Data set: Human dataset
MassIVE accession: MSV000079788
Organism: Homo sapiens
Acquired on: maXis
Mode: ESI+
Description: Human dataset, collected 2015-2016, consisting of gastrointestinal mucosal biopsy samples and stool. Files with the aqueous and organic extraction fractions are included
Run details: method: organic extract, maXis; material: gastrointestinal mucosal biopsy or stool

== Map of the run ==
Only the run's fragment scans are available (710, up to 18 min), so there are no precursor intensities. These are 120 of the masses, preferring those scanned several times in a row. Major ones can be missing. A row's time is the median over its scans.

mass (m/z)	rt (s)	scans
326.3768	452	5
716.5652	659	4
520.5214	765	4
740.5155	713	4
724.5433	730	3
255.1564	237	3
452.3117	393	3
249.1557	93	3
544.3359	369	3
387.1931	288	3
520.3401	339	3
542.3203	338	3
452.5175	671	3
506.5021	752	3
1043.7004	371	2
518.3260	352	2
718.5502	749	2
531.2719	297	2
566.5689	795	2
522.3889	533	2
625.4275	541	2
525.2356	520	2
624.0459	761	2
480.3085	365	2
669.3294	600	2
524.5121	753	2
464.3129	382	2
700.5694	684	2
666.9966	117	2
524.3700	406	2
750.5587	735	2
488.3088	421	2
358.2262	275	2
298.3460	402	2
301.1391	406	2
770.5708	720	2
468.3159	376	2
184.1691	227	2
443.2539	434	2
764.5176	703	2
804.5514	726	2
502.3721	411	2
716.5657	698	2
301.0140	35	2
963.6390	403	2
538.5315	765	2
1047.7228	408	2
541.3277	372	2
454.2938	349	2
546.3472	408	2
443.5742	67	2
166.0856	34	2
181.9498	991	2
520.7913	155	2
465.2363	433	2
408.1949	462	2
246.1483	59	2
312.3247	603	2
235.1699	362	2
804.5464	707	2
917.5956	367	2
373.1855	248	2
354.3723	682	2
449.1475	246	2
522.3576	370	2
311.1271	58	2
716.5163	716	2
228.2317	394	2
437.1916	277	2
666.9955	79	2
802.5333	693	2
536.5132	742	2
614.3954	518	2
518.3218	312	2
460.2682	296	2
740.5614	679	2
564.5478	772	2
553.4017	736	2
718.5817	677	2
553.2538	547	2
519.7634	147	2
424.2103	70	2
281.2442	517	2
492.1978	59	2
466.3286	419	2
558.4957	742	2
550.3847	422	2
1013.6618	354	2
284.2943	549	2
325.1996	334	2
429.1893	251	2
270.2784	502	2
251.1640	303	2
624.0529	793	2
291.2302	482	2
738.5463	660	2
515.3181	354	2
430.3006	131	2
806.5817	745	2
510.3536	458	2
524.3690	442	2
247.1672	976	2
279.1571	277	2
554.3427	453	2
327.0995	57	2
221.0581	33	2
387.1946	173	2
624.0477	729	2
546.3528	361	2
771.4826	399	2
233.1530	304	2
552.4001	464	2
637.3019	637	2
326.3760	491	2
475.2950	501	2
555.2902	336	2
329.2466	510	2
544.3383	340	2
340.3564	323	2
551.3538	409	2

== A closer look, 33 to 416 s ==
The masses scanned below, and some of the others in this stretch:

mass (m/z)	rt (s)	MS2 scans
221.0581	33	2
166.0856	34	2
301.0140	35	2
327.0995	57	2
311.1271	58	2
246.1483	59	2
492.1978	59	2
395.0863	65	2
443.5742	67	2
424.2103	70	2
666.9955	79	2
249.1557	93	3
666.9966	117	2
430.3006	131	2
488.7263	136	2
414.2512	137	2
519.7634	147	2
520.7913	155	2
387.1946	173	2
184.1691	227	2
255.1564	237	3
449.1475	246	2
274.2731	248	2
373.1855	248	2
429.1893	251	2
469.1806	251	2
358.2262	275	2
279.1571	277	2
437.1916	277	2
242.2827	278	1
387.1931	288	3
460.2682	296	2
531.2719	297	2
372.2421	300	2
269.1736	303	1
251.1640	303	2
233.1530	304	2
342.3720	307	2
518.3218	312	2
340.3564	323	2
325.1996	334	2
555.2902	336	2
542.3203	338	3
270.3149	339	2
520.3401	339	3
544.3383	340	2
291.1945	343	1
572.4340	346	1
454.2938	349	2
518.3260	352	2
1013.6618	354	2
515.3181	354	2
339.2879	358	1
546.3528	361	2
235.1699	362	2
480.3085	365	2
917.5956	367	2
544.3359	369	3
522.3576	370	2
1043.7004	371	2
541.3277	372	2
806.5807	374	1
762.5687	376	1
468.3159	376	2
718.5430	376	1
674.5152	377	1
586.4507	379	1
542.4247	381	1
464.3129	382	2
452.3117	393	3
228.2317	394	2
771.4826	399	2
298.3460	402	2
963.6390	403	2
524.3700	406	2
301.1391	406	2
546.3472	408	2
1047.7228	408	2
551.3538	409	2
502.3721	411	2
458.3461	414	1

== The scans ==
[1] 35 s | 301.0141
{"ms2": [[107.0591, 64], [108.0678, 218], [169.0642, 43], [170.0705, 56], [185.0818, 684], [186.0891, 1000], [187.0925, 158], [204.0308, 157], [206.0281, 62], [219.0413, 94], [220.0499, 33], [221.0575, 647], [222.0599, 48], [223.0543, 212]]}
Mass differences fit SO3 to 221.0575. Candidate ion formulas, none certain: C10H10ClN4O3S+ 0.13.

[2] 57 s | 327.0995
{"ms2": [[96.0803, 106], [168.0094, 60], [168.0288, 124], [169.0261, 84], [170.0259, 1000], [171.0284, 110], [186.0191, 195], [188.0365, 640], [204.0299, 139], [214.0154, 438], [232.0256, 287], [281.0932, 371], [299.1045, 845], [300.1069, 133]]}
Mass differences fit CO to 299.1045, CH2O2 to 281.0932. Small ions: 96.0803 C6H10N+.

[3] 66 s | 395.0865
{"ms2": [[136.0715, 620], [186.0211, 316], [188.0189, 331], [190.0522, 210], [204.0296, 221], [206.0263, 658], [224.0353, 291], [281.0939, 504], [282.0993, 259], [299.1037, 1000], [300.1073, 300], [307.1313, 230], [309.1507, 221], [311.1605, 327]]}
Candidate ion formulas, none certain: C15H20N2NaO7S+ 0.08.

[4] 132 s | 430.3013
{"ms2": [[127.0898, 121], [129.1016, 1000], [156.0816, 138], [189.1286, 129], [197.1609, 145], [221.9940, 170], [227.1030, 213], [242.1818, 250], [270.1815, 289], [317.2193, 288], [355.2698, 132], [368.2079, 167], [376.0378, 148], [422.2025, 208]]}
Mass differences fit C2H5NO2 to 355.2698.

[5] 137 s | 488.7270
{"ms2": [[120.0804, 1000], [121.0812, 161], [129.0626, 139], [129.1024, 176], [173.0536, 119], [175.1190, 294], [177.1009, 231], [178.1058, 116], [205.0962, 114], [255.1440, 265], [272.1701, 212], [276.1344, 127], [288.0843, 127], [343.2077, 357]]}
Small ions: 120.0804 C8H10N+.

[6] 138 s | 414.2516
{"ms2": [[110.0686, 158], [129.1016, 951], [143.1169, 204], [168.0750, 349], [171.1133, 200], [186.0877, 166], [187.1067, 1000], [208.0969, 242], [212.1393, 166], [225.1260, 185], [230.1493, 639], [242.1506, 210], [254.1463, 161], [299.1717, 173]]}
No confident match or formula.

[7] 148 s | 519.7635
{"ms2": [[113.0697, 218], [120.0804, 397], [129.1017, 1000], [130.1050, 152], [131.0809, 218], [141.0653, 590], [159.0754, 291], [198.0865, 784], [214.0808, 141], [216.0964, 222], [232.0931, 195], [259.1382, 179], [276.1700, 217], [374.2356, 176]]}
Small ions: 120.0804 C8H10N+.

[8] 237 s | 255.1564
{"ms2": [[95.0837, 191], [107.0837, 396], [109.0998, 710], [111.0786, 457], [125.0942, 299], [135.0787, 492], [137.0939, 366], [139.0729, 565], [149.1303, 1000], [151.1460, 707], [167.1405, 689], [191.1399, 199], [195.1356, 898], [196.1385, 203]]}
Ion formula probably C14H23O4+. A better scan would help confirm this. Some main peaks are unassigned, so the spectrum may be mixed.

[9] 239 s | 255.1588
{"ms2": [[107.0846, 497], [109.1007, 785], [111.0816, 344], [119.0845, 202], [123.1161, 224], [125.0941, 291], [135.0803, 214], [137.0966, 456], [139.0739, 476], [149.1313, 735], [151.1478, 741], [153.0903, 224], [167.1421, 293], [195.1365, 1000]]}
C14H23O4+; most likely C14H22O4 as [M+H]+. No structure assigned. Confidence 0.87.
Fragment ions:
  m/z 107.0846 C8H11+ (loss of C6H12O4)
  m/z 109.1007 C8H13+ (loss of C6H10O4)
  m/z 119.0845 C9H11+ (loss of C5H12O4)
  m/z 123.1161 C9H15+ (loss of C5H8O4)
  m/z 135.0803 C9H11O+ (loss of C5H12O3)
  m/z 137.0966 C9H13O+ (loss of C5H10O3)
  m/z 139.0739 C8H11O2+ (loss of C6H12O2)
  m/z 149.1313 C11H17+ (loss of C3H6O4)
  m/z 151.1478 C11H19+ (loss of C3H4O4)
  m/z 153.0903 C9H13O2+ (loss of C5H10O2)
  m/z 167.1421 C11H19O+ (loss of C3H4O3)
  m/z 195.1365 C12H19O2+ (loss of C2H4O2)

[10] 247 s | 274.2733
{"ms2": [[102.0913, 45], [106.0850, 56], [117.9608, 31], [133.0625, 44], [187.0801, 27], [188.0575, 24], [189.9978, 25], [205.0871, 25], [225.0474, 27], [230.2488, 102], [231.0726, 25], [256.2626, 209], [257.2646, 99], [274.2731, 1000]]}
Ion formula probably C16H36NO2+.

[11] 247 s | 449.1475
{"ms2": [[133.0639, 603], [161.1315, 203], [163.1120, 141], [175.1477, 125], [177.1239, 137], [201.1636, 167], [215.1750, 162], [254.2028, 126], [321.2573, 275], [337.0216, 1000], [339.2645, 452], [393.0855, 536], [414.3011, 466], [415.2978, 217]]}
Ion formula probably C19H31O8P2+. A better scan would help confirm this. Confidence 0.71.
Fragment ions:
  m/z 133.0639 C9H9O+
  m/z 161.1315 C12H17+
  m/z 163.1120 C11H15O+
  m/z 175.1477 C13H19+
  m/z 201.1636 C15H21+
  m/z 337.0216 C11H15O8P2+ (loss of C8H16)
  m/z 393.0855 C15H23O8P2+ (loss of C4H8)
Structure candidates for C19H30O8P2 [M+H]+, most likely first:
  CC(C)(C)c1ccc(OP2(=O)OCC3(COP(=O)(O)OC3)CO2)c(C(C)(C)C)c1 (32%)
  something else (68%)

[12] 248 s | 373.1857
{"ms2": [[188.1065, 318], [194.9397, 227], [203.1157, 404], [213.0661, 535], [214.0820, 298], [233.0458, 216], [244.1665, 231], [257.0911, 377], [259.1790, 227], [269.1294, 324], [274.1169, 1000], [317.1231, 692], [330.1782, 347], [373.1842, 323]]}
C19H25N4O4+; most likely C19H24N4O4 as [M+H]+. No structure assigned. A better scan would help confirm this. Confidence 0.81.
Fragment ions:
  m/z 188.1065 C12H14NO+ (loss of C7H11N3O3)
  m/z 203.1157 C12H15N2O+ (loss of C7H10N2O3)
  m/z 213.0661 C12H9N2O2+ (loss of C7H16N2O2)
  m/z 214.0820 C8H12N3O4+ (loss of C11H13N)
  m/z 257.0911 C14H13N2O3+ (loss of C5H12N2O)
  m/z 259.1790 C16H23N2O+ (loss of C3H2N2O3)
  m/z 269.1294 C16H17N2O2+ (loss of C3H8N2O2)
  m/z 274.1169 C14H16N3O3+ (loss of C5H9NO)
  m/z 317.1231 C15H17N4O4+ (loss of C4H8)
  m/z 330.1782 C18H24N3O3+ (loss of HNCO)
  m/z 373.1842 C19H25N4O4+ (precursor)

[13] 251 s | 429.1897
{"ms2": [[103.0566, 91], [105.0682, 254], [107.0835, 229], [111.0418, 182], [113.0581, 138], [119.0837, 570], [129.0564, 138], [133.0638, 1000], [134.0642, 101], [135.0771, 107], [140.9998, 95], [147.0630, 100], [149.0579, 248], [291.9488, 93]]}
Ion formula probably C24H29O7+. Confidence 0.80.
Fragment ions:
  m/z 105.0682 C8H9+
  m/z 113.0581 C6H9O2+
  m/z 133.0638 C9H9O+
  m/z 149.0579 C9H9O2+

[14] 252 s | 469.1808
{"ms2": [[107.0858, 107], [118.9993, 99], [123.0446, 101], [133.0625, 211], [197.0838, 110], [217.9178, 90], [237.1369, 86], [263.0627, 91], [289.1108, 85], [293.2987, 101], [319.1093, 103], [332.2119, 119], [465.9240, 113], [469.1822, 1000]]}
Ion formula probably C24H30NaO8+. A better scan would help confirm this.

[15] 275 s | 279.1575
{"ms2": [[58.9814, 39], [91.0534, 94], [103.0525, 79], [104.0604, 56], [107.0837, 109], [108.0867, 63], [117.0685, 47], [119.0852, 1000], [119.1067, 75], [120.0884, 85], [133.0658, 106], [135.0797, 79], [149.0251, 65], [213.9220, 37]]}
Ion formula probably C16H23O4+. Confidence 0.79.
Fragment ions:
  m/z 91.0534 C7H7+ (loss of C9H16O4)
  m/z 103.0525 C8H7+ (loss of C8H16O4)
  m/z 117.0685 C9H9+ (loss of C7H14O4)
  m/z 119.0852 C9H11+ (loss of C7H12O4)
  m/z 119.1067 C6H15O2+ (loss of C10H8O2)
  m/z 133.0658 C9H9O+ (loss of C7H14O3)
  m/z 135.0797 C9H11O+ (loss of C7H12O3)

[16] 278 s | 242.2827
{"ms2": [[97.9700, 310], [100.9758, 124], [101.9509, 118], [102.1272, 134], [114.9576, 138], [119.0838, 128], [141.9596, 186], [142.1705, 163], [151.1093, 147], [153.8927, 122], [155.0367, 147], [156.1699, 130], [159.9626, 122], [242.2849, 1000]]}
Ion formula probably C16H36N+. Some main peaks are unassigned, so the spectrum may be mixed.

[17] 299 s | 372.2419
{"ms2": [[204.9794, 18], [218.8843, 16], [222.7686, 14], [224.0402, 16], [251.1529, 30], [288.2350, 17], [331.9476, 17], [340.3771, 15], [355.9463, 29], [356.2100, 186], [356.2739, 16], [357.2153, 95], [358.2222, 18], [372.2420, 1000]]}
Composition C25H30N3+; not identified further. Confidence 1.00.
Fragment ions:
  m/z 251.1529 C17H19N2+ (loss of C8H11N)
  m/z 356.2100 C24H26N3+ (loss of CH4)
  m/z 372.2420 C25H30N3+ (precursor)

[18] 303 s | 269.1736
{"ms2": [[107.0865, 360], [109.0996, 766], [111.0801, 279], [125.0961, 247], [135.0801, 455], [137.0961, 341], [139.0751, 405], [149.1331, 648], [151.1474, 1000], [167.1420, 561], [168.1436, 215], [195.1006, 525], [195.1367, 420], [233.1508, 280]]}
Composition C15H25O4+; not identified further. Confidence 0.99.
Fragment ions:
  m/z 107.0865 C8H11+ (loss of C7H14O4)
  m/z 109.0996 C8H13+ (loss of C7H12O4)
  m/z 111.0801 C7H11O+ (loss of C8H14O3)
  m/z 125.0961 C8H13O+ (loss of C7H12O3)
  m/z 135.0801 C9H11O+ (loss of C6H14O3)
  m/z 137.0961 C9H13O+ (loss of C6H12O3)
  m/z 139.0751 C8H11O2+ (loss of C7H14O2)
  m/z 149.1331 C11H17+ (loss of C4H8O4)
  m/z 151.1474 C11H19+ (loss of C4H6O4)
  m/z 167.1420 C11H19O+ (loss of C4H6O3)
  m/z 195.1006 C11H15O3+ (loss of C4H10O)
  m/z 195.1367 C12H19O2+ (loss of C3H6O2)

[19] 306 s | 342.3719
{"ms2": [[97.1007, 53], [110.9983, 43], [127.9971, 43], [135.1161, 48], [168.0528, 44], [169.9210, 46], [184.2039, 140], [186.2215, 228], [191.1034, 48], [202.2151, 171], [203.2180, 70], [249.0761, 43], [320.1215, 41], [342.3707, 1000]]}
Ion formula probably C22H48NO+.

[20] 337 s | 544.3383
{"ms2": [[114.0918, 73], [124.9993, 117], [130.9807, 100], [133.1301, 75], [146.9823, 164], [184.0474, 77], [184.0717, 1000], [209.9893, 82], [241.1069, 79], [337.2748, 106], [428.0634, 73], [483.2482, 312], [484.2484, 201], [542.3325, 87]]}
Composition C28H51NO7P+; not identified further. Confidence 0.96.
Fragment ions:
  m/z 114.0918 C6H12NO+
  m/z 124.9993 C2H6O4P+
  m/z 146.9823 C4H4O4P+
  m/z 184.0717 C5H15NO4P+
  m/z 337.2748 C21H37O3+

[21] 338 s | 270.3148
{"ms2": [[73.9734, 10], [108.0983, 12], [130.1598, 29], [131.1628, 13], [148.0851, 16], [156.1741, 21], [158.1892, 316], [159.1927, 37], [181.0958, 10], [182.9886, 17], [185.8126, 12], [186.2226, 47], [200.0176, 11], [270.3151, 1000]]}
Composition C18H40N+; not identified further. Confidence 0.92. Class: Organonitrogen compounds. Possibly formed in the source.
Fragment ions:
  m/z 130.1598 C8H20N+ (loss of C10H20)
  m/z 156.1741 C10H22N+ (loss of C8H18)
  m/z 158.1892 C10H24N+ (loss of C8H16)
  m/z 186.2226 C12H28N+ (loss of C6H12)
  m/z 270.3151 C18H40N+ (precursor)

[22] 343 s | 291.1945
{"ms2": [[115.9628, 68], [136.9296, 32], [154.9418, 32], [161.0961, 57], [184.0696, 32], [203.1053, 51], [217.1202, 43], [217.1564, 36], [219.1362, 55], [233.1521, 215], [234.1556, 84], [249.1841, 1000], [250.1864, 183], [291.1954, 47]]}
Composition C18H27O3+; not identified further. Confidence 1.00.
Fragment ions:
  m/z 161.0961 C11H13O+ (loss of C7H14O2)
  m/z 203.1053 C13H15O2+ (loss of C5H12O)
  m/z 217.1202 C14H17O2+ (loss of C4H10O)
  m/z 219.1362 C14H19O2+ (loss of C4H8O)
  m/z 233.1521 C15H21O2+ (loss of C3H6O)
  m/z 249.1841 C16H25O2+ (loss of C2H2O)
  m/z 291.1954 C18H27O3+ (precursor)
Structure candidates, most likely first:
  COC(=O)CC(O)c1cc(C(C)(C)C)c(O)c(C(C)(C)C)c1 as [M+H-H2O]+ (8%)
  1-(3,5-ditert-butyl-4-hydroxyphenyl)butane-1,3-dione, CC(=O)CC(=O)c1cc(C(C)(C)C)c(O)c(C(C)(C)C)c1 as [M+H]+ (5%)
  something else (87%)

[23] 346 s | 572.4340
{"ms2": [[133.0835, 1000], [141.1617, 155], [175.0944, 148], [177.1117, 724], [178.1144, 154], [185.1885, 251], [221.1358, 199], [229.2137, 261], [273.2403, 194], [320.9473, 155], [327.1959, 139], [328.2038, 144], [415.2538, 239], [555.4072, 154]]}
Ion formula probably C28H62NO10+.

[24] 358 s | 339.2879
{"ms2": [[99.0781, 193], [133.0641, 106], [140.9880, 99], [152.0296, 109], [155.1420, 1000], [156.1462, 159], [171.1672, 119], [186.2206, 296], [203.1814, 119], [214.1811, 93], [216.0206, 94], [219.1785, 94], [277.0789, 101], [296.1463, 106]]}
Ion formula probably C21H39O3+. Some main peaks are unassigned, so the spectrum may be mixed.

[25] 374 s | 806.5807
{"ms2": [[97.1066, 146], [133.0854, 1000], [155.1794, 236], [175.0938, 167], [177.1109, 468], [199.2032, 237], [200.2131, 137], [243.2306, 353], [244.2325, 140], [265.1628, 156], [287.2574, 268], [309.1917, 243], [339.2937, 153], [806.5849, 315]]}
Small ions: 155.1794 C11H23+.

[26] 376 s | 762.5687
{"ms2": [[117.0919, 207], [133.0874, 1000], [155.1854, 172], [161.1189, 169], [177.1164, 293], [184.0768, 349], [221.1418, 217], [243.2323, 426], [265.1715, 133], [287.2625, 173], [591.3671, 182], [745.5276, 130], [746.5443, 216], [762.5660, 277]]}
Small ions: 117.0919 C6H13O2+.

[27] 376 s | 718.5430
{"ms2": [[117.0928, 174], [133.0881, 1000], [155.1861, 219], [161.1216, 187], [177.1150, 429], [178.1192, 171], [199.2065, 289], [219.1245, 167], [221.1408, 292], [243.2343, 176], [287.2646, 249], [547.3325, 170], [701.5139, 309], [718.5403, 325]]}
Mass differences fit NH3 to 701.5139.

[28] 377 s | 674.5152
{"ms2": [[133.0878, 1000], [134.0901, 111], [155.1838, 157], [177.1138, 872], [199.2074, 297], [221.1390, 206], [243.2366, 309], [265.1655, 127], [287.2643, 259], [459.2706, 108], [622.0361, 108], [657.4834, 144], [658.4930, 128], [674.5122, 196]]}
Unassigned.

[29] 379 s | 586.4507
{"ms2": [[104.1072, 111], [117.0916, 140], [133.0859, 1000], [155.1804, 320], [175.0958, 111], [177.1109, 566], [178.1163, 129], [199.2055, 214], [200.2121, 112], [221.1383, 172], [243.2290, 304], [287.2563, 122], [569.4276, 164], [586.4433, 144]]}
Tentatively CCCCCCCCCCCOCCOCCOCCOCCOCCOCCOCCOCCOCCO or a related isomer (C29H60O10, [M+NH4]+). Confidence 0.67. Class: Organooxygen compounds.
Fragment ions:
  m/z 117.0916 C6H13O2+
  m/z 133.0859 C6H13O3+
  m/z 175.0958 C8H15O4+
  m/z 177.1109 C8H17O4+
  m/z 199.2055 C13H27O+
  m/z 221.1383 C10H21O5+
  m/z 287.2563 C17H35O3+
  m/z 569.4276 C29H61O10+ (loss of NH3)

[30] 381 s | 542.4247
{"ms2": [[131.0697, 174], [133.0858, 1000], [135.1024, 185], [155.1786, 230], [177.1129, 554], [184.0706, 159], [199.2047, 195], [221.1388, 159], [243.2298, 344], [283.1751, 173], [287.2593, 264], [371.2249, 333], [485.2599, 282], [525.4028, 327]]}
Ion formula probably C27H60NO9+. Confidence 0.61.
Fragment ions:
  m/z 131.0697 C6H11O3+
  m/z 133.0858 C6H13O3+
  m/z 135.1024 C6H15O3+
  m/z 155.1786 C11H23+
  m/z 177.1129 C8H17O4+
  m/z 199.2047 C13H27O+
  m/z 221.1388 C10H21O5+
  m/z 243.2298 C15H31O2+
  m/z 283.1751 C12H27O7+
  m/z 371.2249 C16H35O9+ (loss of C11H25N)

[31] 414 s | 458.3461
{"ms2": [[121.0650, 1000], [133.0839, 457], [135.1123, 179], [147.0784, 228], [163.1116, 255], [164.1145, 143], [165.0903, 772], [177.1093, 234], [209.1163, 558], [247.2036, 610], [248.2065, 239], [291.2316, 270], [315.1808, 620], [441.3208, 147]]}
Composition C25H48NO6+; not identified further. Confidence 0.91.
Fragment ions:
  m/z 121.0650 C8H9O+
  m/z 163.1116 C11H15O+
  m/z 165.0903 C10H13O2+
  m/z 209.1163 C12H17O3+
  m/z 247.2036 C17H27O+
  m/z 315.1808 C16H27O6+ (loss of C9H21N)
  m/z 441.3208 C25H45O6+ (loss of NH3)

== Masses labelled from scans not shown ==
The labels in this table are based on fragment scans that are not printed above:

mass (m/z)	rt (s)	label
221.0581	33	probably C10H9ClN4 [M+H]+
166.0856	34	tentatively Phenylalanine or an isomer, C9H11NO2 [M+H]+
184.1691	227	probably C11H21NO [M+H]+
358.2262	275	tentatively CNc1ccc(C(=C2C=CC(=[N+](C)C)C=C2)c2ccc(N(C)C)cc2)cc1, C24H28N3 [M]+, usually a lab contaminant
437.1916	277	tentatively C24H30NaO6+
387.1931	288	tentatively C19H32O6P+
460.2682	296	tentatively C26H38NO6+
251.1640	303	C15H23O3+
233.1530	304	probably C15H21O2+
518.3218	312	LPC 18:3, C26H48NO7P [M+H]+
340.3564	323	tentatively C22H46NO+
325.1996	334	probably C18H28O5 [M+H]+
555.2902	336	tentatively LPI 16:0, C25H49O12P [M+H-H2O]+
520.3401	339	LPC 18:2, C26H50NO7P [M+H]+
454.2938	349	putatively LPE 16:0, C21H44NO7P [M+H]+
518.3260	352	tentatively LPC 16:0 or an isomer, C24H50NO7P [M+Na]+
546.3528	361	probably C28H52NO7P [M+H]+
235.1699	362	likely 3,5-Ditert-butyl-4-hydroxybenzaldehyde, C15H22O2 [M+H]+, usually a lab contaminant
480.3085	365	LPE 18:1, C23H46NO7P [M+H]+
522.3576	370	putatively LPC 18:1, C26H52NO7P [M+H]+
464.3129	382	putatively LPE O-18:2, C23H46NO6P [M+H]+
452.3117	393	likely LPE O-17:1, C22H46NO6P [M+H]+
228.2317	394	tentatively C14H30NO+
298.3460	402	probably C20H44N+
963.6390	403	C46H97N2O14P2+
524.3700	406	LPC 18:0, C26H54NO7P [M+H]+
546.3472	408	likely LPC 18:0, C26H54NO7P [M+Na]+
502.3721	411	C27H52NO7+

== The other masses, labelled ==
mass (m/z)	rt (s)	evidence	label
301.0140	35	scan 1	unknown
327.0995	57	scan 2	unknown
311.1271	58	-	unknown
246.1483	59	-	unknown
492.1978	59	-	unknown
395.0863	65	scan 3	unknown
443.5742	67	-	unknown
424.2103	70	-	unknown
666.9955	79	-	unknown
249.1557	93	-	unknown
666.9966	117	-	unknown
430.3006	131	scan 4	unknown
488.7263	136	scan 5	unknown
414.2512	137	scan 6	unknown
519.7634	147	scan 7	unknown
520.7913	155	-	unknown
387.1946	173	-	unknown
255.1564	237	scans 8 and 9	probably C14H22O4 [M+H]+
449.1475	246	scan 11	tentatively C19H31O8P2+
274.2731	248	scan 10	tentatively C16H36NO2+
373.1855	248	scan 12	probably C19H24N4O4 [M+H]+
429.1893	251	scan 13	tentatively C24H29O7+
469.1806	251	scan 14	tentatively C24H30NaO8+
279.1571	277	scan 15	tentatively C16H23O4+
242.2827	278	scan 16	tentatively C16H36N+ (the spectrum may be mixed)
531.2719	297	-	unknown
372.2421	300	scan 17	C25H30N3+
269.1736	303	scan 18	C15H25O4+
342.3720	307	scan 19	tentatively C22H48NO+
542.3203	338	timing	probably [M+Na]+ of the molecule that gives 520.3401 (LPC 18:2)
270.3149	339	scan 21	C18H40N+
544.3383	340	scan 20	C28H51NO7P+
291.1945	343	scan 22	C18H27O3+
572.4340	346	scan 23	tentatively C28H62NO10+
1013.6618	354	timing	probably [2M+Na]+ of the molecule that gives 518.3260 (tentatively LPC 16:0 or an isomer)
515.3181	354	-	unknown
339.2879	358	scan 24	tentatively C21H39O3+ (the spectrum may be mixed)
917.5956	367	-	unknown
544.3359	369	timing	probably [M+Na]+ of the molecule that gives 522.3576 (putatively LPC 18:1)
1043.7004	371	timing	probably [2M+H]+ of the molecule that gives 522.3576 (putatively LPC 18:1)
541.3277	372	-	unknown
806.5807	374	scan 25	unknown
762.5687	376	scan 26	unknown
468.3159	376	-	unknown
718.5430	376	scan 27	unknown
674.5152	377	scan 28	unknown
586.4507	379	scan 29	tentatively CCCCCCCCCCCOCCOCCOCCOCCOCCOCCOCCOCCOCCO or an isomer, C29H60O10 [M+NH4]+, usually a lab contaminant
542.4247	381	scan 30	tentatively C27H60NO9+
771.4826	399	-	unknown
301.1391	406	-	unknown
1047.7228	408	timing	probably [2M+H]+ of the molecule that gives 546.3472 (likely LPC 18:0)
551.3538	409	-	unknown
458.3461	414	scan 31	C25H48NO6+

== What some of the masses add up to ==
- At 339 s, 2 masses probably come from one molecule, LPC 18:2 (C26H50NO7P): 520.3401 [M+H]+ and 542.3203 [M+Na]+.
- At 352 s, 2 masses probably come from one molecule, tentatively LPC 16:0 or an isomer (C24H50NO7P): 518.3260 [M+Na]+ and 1013.6618 [2M+Na]+.
- At 370 s, 3 masses probably come from one molecule, putatively LPC 18:1 (C26H52NO7P): 522.3576 [M+H]+, 544.3359 [M+Na]+ and 1043.7004 [2M+H]+.
- At 408 s, 2 masses probably come from one molecule, likely LPC 18:0 (C26H54NO7P): 546.3472 [M+Na]+ and 1047.7228 [2M+H]+.